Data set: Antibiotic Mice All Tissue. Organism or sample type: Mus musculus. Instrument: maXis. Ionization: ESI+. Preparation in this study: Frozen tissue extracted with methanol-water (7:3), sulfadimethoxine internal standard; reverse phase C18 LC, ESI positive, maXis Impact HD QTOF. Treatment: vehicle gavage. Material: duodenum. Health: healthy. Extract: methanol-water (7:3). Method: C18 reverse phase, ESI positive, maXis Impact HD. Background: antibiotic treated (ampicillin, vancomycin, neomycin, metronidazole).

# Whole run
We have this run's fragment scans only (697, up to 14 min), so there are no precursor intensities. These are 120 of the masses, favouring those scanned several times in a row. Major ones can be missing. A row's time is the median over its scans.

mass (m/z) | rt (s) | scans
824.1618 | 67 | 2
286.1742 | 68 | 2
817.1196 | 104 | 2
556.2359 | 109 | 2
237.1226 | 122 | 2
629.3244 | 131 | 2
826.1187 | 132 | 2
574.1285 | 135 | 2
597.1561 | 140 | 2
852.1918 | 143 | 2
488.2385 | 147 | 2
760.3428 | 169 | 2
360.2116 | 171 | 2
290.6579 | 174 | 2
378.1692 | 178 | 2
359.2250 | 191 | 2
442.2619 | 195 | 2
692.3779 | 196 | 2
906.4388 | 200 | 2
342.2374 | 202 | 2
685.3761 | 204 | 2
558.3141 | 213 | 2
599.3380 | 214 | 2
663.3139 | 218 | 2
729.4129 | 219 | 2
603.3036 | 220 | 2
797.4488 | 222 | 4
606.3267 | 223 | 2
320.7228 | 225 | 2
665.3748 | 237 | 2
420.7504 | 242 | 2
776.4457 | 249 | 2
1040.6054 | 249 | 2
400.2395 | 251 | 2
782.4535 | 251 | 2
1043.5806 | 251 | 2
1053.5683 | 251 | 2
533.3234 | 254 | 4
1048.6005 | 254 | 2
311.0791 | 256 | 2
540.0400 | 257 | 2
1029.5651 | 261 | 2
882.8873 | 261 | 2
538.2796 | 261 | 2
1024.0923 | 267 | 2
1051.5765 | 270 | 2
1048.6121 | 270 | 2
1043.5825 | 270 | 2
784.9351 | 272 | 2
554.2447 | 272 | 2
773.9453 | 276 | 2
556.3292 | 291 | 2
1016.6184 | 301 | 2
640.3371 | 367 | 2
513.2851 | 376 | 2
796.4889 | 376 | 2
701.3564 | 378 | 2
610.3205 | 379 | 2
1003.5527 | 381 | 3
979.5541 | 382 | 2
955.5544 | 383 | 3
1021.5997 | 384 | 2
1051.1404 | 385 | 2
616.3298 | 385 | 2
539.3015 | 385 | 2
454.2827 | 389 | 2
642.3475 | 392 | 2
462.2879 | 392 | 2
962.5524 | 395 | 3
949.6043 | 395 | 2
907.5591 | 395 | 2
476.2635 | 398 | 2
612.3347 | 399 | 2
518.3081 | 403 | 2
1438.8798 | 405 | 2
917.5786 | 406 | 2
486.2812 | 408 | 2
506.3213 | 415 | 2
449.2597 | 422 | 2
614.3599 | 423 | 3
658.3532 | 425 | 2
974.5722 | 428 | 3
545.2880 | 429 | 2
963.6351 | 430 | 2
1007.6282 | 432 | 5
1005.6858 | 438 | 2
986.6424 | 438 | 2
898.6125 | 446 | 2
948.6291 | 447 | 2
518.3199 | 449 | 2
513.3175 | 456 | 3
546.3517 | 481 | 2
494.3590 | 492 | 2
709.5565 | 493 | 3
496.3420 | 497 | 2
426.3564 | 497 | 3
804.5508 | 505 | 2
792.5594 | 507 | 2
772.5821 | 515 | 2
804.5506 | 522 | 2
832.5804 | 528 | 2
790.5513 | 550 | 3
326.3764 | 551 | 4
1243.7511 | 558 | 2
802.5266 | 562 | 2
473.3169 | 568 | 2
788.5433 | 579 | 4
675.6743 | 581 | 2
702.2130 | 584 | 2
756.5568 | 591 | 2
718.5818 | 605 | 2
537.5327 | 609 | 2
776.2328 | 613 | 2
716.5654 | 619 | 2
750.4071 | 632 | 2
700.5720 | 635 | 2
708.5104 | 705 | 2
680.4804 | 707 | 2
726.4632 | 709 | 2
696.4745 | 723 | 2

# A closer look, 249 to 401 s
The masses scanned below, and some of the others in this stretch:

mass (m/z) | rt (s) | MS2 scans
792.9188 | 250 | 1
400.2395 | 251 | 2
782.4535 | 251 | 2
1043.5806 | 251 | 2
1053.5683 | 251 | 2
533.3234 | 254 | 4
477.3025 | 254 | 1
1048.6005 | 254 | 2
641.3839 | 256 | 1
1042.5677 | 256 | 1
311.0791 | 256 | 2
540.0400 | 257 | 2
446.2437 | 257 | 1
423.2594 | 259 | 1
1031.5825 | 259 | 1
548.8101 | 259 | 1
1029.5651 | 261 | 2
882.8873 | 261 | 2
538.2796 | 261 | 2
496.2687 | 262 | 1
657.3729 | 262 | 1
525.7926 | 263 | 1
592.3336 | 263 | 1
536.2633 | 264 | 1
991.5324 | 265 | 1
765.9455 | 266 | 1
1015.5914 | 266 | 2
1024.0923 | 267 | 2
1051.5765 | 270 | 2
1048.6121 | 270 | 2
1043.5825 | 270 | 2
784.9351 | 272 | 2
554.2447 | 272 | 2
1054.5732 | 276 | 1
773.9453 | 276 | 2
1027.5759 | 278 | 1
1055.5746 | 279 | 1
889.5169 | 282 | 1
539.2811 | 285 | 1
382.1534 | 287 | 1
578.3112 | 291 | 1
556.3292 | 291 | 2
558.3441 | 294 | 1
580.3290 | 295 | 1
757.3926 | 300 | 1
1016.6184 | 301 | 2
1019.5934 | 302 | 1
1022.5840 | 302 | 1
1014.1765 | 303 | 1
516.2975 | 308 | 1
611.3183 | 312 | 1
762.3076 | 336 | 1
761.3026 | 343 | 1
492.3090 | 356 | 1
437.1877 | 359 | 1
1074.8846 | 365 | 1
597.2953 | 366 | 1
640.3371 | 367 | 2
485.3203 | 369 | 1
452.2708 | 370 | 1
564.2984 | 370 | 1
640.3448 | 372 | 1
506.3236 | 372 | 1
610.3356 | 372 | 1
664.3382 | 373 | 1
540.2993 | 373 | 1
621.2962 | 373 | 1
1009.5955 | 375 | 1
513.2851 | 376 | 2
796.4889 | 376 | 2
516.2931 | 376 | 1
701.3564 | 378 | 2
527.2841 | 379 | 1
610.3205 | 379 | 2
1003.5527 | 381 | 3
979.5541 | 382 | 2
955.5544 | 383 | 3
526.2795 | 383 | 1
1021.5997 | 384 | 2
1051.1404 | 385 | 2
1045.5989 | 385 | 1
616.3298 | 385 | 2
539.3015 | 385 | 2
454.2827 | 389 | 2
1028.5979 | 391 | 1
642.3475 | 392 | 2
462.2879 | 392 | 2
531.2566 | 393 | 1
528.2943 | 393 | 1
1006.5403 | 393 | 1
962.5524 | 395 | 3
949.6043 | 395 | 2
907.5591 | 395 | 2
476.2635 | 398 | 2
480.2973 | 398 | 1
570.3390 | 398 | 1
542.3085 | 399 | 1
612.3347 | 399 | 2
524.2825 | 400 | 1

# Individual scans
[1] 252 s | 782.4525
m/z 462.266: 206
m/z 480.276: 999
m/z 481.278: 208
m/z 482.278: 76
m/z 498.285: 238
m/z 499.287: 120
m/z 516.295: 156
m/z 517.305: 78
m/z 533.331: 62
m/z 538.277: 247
Ion formula probably C41H68NO11S+. This scan alone may not settle the call. Estimated probability 0.67.
Chance of each structure for C41H67NO11S [M+H]+:
CC(CCC(=O)NCCS(=O)(=O)O)C1CCC2C3C(OC4OC5OC6(C)CCC7C(C)CCC(C4C)C57OO6)CC4CC(O)CCC4(C)C3CC(O)C12C 0.10
CC(CCC(=O)NCCS(=O)(=O)O)C1CCC2C3C(O)CC4CC(OC5OC6OC7(C)CCC8C(C)CCC(C5C)C68OO7)CCC4(C)C3CC(O)C12C 0.10
CC(CCC(=O)NCCS(=O)(=O)O)C1CCC2C3C(O)C(O)C4CC(OC5OC6OC7(C)CCC8C(C)CCC(C5C)C68OO7)CCC4(C)C3CCC12C 0.08
none of these 0.72

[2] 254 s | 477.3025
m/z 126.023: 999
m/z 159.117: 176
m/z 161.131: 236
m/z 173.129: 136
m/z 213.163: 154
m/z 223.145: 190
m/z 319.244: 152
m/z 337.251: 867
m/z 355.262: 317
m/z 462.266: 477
By mass alone: 159.117 C12H15+. No formula scored well. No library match.

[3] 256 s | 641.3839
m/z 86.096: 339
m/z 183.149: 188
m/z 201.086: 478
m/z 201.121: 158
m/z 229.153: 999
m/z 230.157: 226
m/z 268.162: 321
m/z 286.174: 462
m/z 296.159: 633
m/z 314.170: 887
Fragment formulas: 314.170 C14H24N3O5+, 296.159 C14H22N3O4+, 286.174 C13H24N3O4+, 229.153 C11H21N2O3+. Ion formula probably C30H53N6O9+. Estimated probability 0.65.

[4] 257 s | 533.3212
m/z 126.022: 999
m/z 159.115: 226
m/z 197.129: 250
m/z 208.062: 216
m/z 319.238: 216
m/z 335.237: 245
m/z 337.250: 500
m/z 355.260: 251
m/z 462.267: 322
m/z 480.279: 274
Likely formula C26H45NO7S ([M+NH4]+, ion C26H49N2O7S+). Estimated probability 0.89. Likely class: Steroids and steroid derivatives. This scan alone may not settle the call.
Chance of each structure for C26H45NO7S [M+NH4]+:
taurohyocholic acid, CC(CCC(=O)NCCS(=O)(=O)O)C1CCC2C3C(O)C(O)C4CC(O)CCC4(C)C3CCC12C 0.24
CC(CCC(=O)NCCS(=O)(=O)O)C1CCC2C3(O)CCC4CC(O)CCC4(C)C3CC(O)C12C 0.05
CC(CCC(=O)NCCS(=O)(=O)O)C1CCC2(O)C3C(O)CC4CC(O)CCC4(C)C3CCC12C 0.04
none of these 0.67

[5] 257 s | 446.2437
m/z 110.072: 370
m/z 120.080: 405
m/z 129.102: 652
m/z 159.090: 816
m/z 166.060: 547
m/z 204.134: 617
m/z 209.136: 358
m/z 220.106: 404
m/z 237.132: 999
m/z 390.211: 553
No formula scored well. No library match.

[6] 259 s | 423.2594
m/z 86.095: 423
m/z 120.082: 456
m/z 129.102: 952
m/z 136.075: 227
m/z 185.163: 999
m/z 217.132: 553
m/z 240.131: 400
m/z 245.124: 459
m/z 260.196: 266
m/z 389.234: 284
By mass alone: 129.102 C6H13N2O+, 86.095 C5H12N+. Commonly read as 86.095 (leucine or isoleucine immonium), though other structures fit. No formula scored well. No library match.

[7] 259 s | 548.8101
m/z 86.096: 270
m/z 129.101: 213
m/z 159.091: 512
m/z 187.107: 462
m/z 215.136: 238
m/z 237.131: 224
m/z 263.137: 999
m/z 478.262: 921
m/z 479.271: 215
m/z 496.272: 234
By mass alone: 86.096 C5H12N+. Commonly read as 86.096 (leucine or isoleucine immonium), though other structures fit. No formula scored well. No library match.

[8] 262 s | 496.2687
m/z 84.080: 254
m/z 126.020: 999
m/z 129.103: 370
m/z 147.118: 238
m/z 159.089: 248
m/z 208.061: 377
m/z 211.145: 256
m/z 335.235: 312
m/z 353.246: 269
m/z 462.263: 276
Ion formula C26H42NO6S+; adduct and structure open. Estimated probability 0.94. Likely class: Steroids and steroid derivatives. This scan alone may not settle the call.

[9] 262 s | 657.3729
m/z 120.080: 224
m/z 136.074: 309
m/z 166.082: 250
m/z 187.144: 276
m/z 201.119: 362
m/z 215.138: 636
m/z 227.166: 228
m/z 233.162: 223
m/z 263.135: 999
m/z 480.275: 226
By mass alone: 120.080 C8H10N+. Commonly read as 120.080 (phenylalanine immonium), though other structures fit. No formula scored well. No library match.

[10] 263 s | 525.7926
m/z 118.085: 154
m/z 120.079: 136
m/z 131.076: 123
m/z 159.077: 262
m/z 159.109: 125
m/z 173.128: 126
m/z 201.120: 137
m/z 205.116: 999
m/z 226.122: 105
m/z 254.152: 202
By mass alone: 118.085 C5H12NO2+. No formula scored well. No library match.

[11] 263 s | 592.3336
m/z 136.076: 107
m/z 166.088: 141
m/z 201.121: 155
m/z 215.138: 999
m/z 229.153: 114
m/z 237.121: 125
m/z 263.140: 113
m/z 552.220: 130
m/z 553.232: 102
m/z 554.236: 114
By mass alone: 136.076 C8H10NO+. No formula scored well. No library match.

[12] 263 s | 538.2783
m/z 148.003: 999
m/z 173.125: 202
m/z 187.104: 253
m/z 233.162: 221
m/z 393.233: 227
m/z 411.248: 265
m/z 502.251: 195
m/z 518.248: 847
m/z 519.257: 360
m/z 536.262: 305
Ion formula probably C26H45NNaO7S+. Estimated probability 0.86. Likely class: Steroids and steroid derivatives.

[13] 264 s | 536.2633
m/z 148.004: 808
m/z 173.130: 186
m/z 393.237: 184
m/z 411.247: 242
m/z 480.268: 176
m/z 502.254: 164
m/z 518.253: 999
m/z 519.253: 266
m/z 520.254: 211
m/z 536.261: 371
Mass differences fit H2O to 518.253. Assigned ions: 518.253 C26H41NNaO6S+, 411.247 C24H36NaO4+. Ion formula probably C26H43NNaO7S+. Estimated probability 0.80. Likely class: Steroids and steroid derivatives.

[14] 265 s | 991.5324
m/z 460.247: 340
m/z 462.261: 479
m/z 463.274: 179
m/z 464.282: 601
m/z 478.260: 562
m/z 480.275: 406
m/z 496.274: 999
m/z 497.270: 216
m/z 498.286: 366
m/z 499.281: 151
Ion formula probably C52H83N2O12S2+. This ion alone may not settle the call. Estimated probability 0.79.

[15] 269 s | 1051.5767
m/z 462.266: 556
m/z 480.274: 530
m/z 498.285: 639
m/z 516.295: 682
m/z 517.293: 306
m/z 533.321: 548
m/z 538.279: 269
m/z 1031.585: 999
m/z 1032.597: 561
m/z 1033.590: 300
Ion formula probably C54H89N2O14P2+. The call may need more than this one scan. Estimated probability 0.51.

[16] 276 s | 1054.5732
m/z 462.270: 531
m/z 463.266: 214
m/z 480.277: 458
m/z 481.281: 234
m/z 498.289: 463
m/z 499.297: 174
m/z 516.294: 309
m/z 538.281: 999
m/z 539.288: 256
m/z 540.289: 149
Ion formula C52H90N2NaO14S2+; adduct and structure open. What was isolated is the M+1 isotope of that ion. Estimated probability 0.98.

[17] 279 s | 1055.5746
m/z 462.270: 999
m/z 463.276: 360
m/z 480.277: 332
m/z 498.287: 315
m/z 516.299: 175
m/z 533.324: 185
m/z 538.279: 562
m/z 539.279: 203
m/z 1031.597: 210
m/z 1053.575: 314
Ion formula C52H90N2NaO14S2+; adduct and structure open. What was isolated is the M+2 isotope of that ion. Estimated probability 0.97.

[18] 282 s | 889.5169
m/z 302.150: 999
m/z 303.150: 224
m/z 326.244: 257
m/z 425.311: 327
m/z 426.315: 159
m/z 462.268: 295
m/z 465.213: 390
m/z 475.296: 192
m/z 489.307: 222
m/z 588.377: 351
[M+H]+ of C47H68N8O9; a weak lead is CC(C)CC(N)C(=O)NC(CC(C)C)C(=O)NC(C(=O)NC(C(=O)NC(Cc1ccc(O)cc1)C(=O)N1CCCC1C(=O)NC(Cc1c[nH]c2ccccc12)C(=O)O)C(C)C)C(C)C or something close to it. Estimated probability 0.60. Likely class: Polypeptides.

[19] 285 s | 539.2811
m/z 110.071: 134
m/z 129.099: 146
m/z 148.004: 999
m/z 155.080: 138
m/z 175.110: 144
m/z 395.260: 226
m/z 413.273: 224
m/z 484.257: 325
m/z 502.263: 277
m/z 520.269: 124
Ion formula probably C26H45NNaO7S+. What was isolated is the M+1 isotope of that ion. Estimated probability 0.64.

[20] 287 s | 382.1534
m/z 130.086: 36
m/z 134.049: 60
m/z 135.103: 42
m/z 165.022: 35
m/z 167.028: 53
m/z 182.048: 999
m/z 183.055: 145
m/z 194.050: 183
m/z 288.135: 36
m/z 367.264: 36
Likely formula C16H23N5O4S ([M+H]+, ion C16H24N5O4S+). Estimated probability 0.76. Likely class: Purine nucleosides.
Chance of each structure for C16H23N5O4S [M+H]+:
CSc1nc(NCC=C(C)C)c2ncn(C3OC(CO)C(O)C3O)c2n1 0.44
C=C(C)CCOCC1OC(n2cnc3c(N)nc(SC)nc32)C(O)C1O 0.11
C=C(C)CCNc1nc(SC)nc2c1ncn2C1OC(CO)C(O)C1O 0.03
none of these 0.42

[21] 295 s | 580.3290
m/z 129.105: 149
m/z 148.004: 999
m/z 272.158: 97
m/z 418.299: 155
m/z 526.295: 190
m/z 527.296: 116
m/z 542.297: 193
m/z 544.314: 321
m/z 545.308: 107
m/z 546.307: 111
Mass differences fit 3 H2O to 526.295. Ion formula probably C29H51NNaO7S+. This scan alone may not settle the call. Estimated probability 0.84.

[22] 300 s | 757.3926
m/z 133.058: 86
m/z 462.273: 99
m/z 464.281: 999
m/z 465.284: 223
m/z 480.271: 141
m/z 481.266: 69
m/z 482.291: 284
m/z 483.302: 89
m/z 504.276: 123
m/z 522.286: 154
No formula scored well. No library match.

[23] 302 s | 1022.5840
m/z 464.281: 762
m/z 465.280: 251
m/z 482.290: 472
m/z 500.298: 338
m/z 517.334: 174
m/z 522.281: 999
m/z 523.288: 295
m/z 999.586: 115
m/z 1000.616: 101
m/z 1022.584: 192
Ion formula C52H90N2NaO12S2+; adduct and structure open. What was isolated is the M+1 isotope of that ion. Estimated probability 0.92.

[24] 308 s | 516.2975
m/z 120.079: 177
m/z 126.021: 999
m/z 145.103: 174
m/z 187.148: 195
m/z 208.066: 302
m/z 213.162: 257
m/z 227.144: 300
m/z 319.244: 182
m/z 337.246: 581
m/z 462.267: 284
Mass differences fit 3 H2O to 462.267. Assigned product ions: 227.144 C16H19O+, 126.021 C2H8NO3S+. Likely formula C26H45NO7S ([M+H]+, ion C26H46NO7S+). Estimated probability 0.99. Likely class: Steroids and steroid derivatives.
Chance of each structure for C26H45NO7S [M+H]+:
taurohyocholic acid, CC(CCC(=O)NCCS(=O)(=O)O)C1CCC2C3C(O)C(O)C4CC(O)CCC4(C)C3CCC12C 0.07
CC(CCC(=O)NCCS(=O)(=O)O)C1CCC2C3(O)CCC4CC(O)CCC4(C)C3CC(O)C12C 0.05
Taurocholic acid, CC(CCC(=O)NCCS(=O)(=O)O)C1CCC2C3C(O)CC4CC(O)CCC4(C)C3CC(O)C12C 0.05
CC(CCC(=O)NCCS(=O)(=O)O)C1CCC2C3C(O)CC4CC(O)CCC4(C)C3C(O)CC12C 0.03
none of these 0.80

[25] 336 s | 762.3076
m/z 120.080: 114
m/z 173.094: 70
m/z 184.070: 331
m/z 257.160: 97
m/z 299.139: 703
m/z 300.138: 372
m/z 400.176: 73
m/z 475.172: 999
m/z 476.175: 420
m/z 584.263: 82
By mass alone: 120.080 C8H10N+. No formula scored well. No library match.

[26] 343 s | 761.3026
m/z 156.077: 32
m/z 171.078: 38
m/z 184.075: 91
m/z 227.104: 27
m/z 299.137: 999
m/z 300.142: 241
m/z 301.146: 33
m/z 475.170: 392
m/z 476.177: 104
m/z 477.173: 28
Assigned ions: 299.137 C17H19N2O3+, 184.075 C12H10NO+. Ion formula probably C39H45N4O12+. Estimated probability 0.69.

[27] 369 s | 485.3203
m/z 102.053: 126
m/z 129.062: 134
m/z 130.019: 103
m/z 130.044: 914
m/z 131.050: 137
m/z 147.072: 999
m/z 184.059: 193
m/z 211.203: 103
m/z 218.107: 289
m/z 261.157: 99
By mass alone: 102.053 C4H8NO2+. No formula scored well. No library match.

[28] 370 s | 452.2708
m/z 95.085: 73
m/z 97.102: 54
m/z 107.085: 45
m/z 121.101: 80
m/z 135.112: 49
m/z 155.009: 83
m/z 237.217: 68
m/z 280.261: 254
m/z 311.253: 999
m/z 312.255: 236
Mass differences fit C2H8NO4P to 311.253. By mass alone: 121.101 C9H13+, 97.102 C7H13+, 95.085 C7H11+. No formula scored well. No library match.

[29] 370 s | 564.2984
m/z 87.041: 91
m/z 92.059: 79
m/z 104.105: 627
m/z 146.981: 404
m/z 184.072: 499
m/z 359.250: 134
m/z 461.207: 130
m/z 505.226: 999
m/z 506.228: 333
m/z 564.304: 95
Mass differences fit C3H9N to 505.226. No formula scored well. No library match.

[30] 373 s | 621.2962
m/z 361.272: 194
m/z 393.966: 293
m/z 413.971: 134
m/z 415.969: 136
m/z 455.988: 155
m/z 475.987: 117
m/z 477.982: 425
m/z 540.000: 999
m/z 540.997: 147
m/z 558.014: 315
Ion formula C29H50O12P+; adduct and structure open. Some main peaks are unassigned, so the spectrum may be mixed.

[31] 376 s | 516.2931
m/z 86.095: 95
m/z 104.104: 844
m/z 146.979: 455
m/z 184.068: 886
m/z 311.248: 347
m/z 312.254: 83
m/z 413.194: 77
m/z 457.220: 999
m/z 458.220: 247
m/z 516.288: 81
Mass differences fit C3H9N to 457.220. By mass alone: 86.095 C5H12N+. No formula scored well. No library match.

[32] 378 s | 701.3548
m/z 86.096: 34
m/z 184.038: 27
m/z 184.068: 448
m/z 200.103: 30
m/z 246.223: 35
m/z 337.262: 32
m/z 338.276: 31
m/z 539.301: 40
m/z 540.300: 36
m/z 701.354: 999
By mass alone: 86.096 C5H12N+. No formula scored well. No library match.

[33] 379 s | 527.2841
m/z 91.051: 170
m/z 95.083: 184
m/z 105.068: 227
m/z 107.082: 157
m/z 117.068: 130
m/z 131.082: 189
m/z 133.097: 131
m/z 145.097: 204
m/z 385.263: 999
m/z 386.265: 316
No formula scored well. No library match.

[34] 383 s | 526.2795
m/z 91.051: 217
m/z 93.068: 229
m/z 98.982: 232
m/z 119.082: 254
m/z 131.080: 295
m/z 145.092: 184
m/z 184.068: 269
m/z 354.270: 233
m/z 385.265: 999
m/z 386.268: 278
By mass alone: 131.080 C5H11N2O2+. No formula scored well. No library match.

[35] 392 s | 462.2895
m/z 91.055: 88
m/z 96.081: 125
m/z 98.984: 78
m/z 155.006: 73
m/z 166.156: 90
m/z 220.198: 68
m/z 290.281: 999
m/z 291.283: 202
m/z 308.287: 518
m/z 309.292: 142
By mass alone: 96.081 C6H10N+, 91.055 C7H7+. No formula scored well. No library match.

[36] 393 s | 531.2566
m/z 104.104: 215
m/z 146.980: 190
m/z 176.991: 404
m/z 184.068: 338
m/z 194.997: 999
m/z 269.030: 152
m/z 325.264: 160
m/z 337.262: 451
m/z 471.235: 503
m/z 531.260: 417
Mass differences fit C2H4O2 to 471.235. No formula scored well. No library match.

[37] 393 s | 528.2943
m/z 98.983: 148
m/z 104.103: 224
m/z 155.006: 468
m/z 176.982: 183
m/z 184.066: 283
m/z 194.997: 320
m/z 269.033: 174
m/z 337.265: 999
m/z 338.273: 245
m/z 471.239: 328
No formula scored well. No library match.

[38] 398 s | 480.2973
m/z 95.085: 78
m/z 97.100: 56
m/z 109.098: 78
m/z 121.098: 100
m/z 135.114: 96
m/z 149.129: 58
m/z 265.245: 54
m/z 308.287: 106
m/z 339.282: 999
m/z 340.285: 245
By mass alone: 97.100 C7H13+, 95.085 C7H11+. No formula scored well. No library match.

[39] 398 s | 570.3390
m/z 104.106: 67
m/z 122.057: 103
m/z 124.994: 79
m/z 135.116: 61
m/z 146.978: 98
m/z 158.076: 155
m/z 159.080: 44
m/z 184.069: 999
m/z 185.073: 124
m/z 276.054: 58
By mass alone: 135.116 C10H15+, 104.106 C5H14NO+. No formula scored well. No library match.

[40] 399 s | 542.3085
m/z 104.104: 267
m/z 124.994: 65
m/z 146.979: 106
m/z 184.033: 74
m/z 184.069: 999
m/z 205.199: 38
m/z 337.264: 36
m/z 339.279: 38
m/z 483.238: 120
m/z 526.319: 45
Ion formula probably C24H49NO10P+. This ion alone may not settle the call.

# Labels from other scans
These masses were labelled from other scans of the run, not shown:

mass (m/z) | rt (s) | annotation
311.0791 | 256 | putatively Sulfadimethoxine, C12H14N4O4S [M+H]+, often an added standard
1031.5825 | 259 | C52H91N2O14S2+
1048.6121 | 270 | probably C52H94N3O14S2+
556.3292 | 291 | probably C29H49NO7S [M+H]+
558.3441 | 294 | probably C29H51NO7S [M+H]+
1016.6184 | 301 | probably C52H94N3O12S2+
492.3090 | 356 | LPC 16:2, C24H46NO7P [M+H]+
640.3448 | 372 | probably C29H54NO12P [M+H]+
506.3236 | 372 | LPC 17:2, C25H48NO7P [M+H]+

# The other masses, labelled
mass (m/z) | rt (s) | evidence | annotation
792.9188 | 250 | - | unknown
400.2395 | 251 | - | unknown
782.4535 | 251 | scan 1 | tentatively C41H68NO11S+
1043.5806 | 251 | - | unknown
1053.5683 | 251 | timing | probably [2M+Na]+ of the molecule that gives 533.3234 (C26H45NO7S)
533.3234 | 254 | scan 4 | probably C26H45NO7S [M+NH4]+
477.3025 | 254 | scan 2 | unknown
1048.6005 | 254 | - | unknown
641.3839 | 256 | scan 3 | tentatively C30H53N6O9+
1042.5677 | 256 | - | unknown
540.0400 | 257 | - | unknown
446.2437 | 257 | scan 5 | unknown
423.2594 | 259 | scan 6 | unknown
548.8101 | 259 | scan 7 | unknown
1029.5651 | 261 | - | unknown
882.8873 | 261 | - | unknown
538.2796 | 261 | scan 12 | tentatively C26H45NNaO7S+
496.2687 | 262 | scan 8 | probably C26H42NO6S+
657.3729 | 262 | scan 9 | unknown
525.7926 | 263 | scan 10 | unknown
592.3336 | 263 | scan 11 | unknown
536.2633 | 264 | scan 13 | tentatively C26H43NNaO7S+
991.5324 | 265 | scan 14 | tentatively C52H83N2O12S2+
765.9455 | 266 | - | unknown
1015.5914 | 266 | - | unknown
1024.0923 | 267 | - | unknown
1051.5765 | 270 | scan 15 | tentatively C54H89N2O14P2+
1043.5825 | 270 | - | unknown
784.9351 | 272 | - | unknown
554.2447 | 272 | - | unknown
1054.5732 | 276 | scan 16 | perhaps an isotope peak of C52H90N2NaO14S2+
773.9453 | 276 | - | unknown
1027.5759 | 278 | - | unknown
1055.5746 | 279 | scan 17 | perhaps an isotope peak of C52H90N2NaO14S2+
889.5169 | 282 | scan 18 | tentatively CC(C)CC(N)C(=O)NC(CC(C)C)C(=O)NC(C(=O)NC(C(=O)NC(Cc1ccc(O)cc1)C(=O)N1CCCC1C(=O)NC(Cc1c[nH]c2ccccc12)C(=O)O)C(C)C)C(C)C or an isomer, C47H68N8O9 [M+H]+
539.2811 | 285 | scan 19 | perhaps an isotope peak of C26H45NNaO7S+
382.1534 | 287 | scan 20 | probably C16H23N5O4S [M+H]+
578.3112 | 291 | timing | probably [M+Na]+ of the molecule that gives 556.3292 (C29H49NO7S)
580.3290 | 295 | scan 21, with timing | probably [M+Na]+ of the molecule that gives 558.3441 (C29H51NO7S)
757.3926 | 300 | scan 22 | unknown
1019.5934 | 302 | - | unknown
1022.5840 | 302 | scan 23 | perhaps an isotope peak of C52H90N2NaO12S2+
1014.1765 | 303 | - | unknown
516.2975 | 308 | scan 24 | probably C26H45NO7S [M+H]+
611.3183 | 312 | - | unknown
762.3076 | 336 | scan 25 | unknown
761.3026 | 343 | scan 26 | tentatively C39H45N4O12+
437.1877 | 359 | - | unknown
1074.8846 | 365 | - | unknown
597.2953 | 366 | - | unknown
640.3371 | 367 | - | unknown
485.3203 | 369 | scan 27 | unknown
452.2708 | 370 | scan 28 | unknown
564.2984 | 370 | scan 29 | unknown
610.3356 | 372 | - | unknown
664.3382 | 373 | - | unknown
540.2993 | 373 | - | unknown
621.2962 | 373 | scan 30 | probably C29H50O12P+ (the spectrum may be mixed)
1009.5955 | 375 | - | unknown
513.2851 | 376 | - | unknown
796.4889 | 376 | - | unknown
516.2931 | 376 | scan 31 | unknown
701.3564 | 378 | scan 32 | unknown
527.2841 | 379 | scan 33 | unknown
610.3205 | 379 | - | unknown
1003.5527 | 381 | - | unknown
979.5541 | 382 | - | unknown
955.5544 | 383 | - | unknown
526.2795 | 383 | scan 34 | unknown
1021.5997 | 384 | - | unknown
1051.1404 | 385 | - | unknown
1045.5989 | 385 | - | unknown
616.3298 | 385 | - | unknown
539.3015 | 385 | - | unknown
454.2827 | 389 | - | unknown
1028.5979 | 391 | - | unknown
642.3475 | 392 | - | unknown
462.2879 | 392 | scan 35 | unknown
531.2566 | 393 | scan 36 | unknown
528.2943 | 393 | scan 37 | unknown
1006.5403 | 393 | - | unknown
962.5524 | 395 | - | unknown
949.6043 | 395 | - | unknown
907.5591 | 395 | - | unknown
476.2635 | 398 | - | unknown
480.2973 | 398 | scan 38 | unknown
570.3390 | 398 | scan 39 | unknown
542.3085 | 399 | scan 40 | tentatively C24H49NO10P+
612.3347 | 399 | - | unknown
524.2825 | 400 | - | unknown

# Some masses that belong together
- At 254 s, 2 masses probably come from one molecule, C26H45NO7S: 533.3234 [M+NH4]+ and 1053.5683 [2M+Na]+.
- At 291 s, 2 masses probably come from one molecule, C29H49NO7S: 556.3292 [M+H]+ and 578.3112 [M+Na]+.
- At 294 s, 2 masses probably come from one molecule, C29H51NO7S: 558.3441 [M+H]+ and 580.3290 [M+Na]+.